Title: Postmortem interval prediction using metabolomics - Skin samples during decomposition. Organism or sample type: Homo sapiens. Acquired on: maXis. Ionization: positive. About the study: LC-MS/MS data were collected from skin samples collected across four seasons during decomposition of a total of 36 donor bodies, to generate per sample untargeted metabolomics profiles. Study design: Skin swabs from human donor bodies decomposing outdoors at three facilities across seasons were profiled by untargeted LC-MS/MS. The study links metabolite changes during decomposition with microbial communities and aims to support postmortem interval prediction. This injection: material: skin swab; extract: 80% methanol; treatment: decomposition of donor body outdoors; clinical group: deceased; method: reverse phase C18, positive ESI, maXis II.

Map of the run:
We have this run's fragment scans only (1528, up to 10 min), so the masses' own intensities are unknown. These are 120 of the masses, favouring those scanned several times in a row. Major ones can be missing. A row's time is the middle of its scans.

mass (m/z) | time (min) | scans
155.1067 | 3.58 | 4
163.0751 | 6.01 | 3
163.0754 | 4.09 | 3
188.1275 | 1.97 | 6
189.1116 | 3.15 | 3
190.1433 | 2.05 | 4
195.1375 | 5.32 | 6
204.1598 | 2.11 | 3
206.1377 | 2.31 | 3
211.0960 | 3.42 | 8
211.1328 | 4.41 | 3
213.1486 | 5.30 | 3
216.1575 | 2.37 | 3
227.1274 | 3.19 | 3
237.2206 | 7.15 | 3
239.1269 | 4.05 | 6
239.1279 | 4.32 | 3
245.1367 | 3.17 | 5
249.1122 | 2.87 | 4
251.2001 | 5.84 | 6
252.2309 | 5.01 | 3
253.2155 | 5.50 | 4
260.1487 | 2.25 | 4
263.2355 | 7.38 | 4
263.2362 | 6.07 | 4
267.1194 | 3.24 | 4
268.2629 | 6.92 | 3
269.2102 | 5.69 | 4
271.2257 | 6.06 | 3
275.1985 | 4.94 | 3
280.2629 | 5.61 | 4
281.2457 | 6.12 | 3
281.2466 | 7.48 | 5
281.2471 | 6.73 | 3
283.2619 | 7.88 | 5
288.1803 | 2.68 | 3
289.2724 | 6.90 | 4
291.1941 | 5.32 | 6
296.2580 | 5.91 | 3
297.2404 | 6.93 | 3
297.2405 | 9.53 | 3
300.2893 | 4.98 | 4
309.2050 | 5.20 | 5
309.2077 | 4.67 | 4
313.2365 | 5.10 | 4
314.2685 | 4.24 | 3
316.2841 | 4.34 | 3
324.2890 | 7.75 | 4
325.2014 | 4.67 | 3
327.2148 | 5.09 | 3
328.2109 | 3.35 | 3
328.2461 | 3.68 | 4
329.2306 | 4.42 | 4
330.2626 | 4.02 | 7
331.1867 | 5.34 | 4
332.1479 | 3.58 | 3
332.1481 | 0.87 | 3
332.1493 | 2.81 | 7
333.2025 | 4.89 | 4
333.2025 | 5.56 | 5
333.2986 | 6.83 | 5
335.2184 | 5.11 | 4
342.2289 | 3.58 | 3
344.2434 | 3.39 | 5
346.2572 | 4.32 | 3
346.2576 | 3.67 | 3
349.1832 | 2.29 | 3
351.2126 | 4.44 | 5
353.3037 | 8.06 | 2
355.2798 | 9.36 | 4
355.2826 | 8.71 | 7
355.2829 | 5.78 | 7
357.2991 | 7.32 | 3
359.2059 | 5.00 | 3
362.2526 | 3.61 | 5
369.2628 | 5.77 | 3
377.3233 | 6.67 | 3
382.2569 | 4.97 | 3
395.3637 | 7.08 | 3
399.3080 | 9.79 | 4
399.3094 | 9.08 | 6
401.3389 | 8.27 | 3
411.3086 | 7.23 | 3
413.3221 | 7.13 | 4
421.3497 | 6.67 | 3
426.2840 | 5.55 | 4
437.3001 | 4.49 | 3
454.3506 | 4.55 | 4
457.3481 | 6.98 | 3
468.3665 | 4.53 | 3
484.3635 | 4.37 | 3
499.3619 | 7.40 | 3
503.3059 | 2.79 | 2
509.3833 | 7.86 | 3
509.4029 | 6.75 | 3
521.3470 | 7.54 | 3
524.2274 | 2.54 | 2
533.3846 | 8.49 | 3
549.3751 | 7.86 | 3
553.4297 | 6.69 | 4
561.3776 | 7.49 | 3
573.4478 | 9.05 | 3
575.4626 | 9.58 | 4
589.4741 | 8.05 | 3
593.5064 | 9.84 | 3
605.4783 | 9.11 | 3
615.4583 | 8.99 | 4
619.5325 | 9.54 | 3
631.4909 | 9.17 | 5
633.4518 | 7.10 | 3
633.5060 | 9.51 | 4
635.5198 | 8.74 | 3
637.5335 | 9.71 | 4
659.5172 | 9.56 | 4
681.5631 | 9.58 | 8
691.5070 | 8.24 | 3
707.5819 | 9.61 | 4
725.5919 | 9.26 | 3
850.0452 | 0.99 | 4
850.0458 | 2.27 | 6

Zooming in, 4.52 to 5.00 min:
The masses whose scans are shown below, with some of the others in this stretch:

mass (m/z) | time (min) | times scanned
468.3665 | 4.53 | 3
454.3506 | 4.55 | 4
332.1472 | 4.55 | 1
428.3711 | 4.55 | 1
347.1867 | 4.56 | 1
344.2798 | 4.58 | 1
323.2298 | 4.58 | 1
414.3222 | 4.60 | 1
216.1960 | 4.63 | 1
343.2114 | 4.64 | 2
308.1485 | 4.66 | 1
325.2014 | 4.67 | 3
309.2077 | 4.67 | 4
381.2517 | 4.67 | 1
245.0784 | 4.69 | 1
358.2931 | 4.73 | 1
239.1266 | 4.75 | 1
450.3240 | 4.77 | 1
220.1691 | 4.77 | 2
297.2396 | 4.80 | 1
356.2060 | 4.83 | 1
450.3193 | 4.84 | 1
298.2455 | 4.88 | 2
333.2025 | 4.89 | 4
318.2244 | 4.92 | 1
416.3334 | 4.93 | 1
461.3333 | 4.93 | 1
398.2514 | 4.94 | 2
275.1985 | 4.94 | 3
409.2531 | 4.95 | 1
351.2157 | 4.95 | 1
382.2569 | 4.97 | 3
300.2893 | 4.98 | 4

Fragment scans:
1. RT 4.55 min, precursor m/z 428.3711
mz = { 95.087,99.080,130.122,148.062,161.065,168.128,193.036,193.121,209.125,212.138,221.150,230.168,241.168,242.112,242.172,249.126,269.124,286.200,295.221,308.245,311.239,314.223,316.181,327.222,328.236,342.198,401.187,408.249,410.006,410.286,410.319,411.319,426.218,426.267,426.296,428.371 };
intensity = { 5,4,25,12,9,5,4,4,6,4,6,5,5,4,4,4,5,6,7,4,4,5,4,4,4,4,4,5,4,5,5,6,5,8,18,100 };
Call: Small ions: 95.087 C7H11+.

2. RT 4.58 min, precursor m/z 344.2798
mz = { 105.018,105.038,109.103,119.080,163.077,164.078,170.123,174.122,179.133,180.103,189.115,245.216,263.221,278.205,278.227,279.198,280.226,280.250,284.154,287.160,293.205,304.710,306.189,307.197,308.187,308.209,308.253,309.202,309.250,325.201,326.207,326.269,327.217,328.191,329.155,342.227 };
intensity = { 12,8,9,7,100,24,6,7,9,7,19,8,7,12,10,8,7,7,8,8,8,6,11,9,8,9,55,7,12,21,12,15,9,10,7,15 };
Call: Ion formula probably C19H38NO4+.

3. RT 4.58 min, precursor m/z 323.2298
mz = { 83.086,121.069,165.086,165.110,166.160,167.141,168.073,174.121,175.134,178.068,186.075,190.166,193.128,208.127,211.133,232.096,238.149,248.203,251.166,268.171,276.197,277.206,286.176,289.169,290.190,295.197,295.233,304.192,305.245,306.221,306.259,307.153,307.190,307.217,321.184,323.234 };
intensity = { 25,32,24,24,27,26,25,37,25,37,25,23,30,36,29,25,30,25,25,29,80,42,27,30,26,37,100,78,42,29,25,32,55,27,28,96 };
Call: Small ions: 166.160 C11H20N+, 83.086 C6H11+.

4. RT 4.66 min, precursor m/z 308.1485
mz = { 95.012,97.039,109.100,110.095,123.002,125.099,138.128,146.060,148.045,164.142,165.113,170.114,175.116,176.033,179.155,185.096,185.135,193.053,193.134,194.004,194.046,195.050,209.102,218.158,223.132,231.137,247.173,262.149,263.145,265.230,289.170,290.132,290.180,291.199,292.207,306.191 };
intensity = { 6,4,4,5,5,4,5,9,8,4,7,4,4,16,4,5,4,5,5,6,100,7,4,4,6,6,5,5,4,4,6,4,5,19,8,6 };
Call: Ion formula probably C16H22NO5+.
Peaks: m/z 95.012 C5H3O2+ | m/z 109.100 C8H13+ | m/z 110.095 C7H12N+ | m/z 138.128 C9H16N+ | m/z 146.060 C9H8NO+ | m/z 165.113 C7H17O4+ | m/z 176.033 C9H6NO3+ | m/z 185.096 C13H13O+ | m/z 194.046 C9H8NO4+ | m/z 223.132 C13H19O3+ | m/z 231.137 C15H19O2+

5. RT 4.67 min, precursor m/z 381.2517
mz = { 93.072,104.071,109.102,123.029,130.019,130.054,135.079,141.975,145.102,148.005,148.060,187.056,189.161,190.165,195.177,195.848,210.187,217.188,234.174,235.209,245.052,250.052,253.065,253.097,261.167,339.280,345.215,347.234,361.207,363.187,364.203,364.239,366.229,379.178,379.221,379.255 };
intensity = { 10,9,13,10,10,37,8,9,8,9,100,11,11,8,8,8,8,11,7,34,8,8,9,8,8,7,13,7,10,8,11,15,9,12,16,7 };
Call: Ion formula probably C24H33N2O2+. Some main peaks are unassigned, so the spectrum may be mixed.

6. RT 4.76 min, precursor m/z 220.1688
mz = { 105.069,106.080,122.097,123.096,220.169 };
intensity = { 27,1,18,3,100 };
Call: C14H22NO+; most likely C14H21NO as [M+H]+. No structure assigned. Class: Fatty Acyls.
Candidates for C14H21NO [M+H]+, with the chance of each: 4-methyl-N-(2-phenylethyl)pentanamide, CC(C)CCC(=O)NCCc1ccccc1 (in silico): 0.15 | other: 0.85
Peaks: m/z 105.069 C8H9+ | m/z 122.097 C8H12N+ | m/z 220.169 C14H22NO+ precursor

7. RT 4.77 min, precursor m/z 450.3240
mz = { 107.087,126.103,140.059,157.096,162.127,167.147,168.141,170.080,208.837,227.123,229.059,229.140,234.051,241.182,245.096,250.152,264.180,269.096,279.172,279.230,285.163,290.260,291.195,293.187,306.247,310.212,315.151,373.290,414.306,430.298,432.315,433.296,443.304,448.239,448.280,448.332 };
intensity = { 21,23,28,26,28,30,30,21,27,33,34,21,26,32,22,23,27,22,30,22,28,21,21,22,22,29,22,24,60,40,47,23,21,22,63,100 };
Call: Ion formula probably C26H44NO5+. This scan alone may not settle the call.

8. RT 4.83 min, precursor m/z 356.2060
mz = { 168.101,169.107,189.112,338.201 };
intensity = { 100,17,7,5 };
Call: Unknown.

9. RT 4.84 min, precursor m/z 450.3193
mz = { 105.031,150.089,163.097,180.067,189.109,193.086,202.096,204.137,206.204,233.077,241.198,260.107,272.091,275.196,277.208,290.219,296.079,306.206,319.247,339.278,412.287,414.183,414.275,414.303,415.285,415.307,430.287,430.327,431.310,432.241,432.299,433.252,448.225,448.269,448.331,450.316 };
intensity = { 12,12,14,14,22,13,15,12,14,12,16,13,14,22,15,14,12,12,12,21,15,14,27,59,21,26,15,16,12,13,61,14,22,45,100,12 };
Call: Ion formula probably C26H44NO5+. Some main peaks are unassigned, so the spectrum may be mixed.

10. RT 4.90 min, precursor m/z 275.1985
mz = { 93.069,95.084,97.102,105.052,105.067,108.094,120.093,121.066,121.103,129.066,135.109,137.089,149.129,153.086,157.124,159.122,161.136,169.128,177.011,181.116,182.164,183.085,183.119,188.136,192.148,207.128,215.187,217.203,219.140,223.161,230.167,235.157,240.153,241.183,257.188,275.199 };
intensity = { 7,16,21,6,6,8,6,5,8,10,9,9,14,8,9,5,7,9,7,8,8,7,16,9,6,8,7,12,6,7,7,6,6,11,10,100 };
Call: Composition C18H27O2+; not identified further. This scan alone may not settle the call.

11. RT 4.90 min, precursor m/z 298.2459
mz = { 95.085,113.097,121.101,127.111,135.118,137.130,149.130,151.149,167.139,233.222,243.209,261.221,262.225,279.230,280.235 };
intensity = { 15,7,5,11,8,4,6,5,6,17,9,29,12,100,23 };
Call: Ion formula probably C18H33O3+. The selected precursor is its M+1 isotope peak.

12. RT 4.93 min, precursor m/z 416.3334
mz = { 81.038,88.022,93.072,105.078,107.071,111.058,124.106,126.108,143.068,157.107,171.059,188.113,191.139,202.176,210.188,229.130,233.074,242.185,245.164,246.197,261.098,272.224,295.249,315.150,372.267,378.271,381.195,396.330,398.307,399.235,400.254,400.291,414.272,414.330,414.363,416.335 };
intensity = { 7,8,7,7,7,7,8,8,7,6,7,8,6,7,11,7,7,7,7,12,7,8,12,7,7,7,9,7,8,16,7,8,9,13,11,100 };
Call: Ion formula probably C23H46NO5+. This scan alone may not settle the call.

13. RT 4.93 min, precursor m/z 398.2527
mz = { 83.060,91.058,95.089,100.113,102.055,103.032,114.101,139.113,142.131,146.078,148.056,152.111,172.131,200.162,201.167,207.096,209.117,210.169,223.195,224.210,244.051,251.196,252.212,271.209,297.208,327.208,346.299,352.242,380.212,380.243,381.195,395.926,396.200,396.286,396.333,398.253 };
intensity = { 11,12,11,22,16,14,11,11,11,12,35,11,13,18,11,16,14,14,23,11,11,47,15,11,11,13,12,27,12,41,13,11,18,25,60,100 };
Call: Neutral losses: H2O to 380.243. Small ions: 102.055 C4H8NO2+, 100.113 C6H14N+.

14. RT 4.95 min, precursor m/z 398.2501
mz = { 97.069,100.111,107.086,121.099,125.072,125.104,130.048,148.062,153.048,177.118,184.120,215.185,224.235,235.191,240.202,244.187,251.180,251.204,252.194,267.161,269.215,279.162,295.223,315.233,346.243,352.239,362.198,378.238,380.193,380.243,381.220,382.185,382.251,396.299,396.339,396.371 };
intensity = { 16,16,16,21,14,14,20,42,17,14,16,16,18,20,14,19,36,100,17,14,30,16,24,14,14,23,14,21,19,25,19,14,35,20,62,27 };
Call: Neutral losses: H2O to 380.243, C6H10O4 to 252.194. Small ions: 107.086 C8H11+, 100.111 C6H14N+.

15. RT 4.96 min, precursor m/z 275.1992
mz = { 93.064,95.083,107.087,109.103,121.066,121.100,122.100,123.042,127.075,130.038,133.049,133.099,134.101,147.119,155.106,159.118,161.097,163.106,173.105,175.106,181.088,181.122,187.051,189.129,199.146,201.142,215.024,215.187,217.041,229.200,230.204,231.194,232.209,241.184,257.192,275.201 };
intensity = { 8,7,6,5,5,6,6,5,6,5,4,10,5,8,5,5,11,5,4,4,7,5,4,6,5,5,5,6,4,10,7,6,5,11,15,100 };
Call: Composition C18H27O2+; not identified further.

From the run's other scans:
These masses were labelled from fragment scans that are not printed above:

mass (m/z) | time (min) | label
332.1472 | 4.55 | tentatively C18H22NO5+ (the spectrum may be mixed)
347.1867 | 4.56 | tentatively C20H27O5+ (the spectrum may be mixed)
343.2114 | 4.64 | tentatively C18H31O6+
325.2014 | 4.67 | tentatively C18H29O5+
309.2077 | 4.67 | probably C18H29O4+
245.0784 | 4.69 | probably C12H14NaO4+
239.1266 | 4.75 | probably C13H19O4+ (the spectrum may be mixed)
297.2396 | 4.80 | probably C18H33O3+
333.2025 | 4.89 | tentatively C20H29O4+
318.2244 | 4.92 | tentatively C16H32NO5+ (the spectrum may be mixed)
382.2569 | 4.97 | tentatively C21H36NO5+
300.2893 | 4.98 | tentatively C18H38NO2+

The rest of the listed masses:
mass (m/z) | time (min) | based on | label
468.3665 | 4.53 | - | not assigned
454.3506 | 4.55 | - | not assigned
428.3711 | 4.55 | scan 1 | not assigned
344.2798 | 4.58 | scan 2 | tentatively C19H38NO4+
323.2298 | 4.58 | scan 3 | not assigned
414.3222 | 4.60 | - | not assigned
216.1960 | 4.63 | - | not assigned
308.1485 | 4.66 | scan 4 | tentatively C16H22NO5+
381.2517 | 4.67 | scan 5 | tentatively C24H33N2O2+ (the spectrum may be mixed)
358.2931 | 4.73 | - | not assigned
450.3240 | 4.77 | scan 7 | tentatively C26H44NO5+
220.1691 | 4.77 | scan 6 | probably C14H21NO [M+H]+
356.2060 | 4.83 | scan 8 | not assigned
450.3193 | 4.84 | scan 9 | tentatively C26H44NO5+ (the spectrum may be mixed)
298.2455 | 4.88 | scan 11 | perhaps an isotope peak of C18H33O3+
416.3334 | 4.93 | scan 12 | tentatively C23H46NO5+
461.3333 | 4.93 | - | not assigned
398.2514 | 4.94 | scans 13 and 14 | not assigned
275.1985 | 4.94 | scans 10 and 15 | probably C18H27O2+
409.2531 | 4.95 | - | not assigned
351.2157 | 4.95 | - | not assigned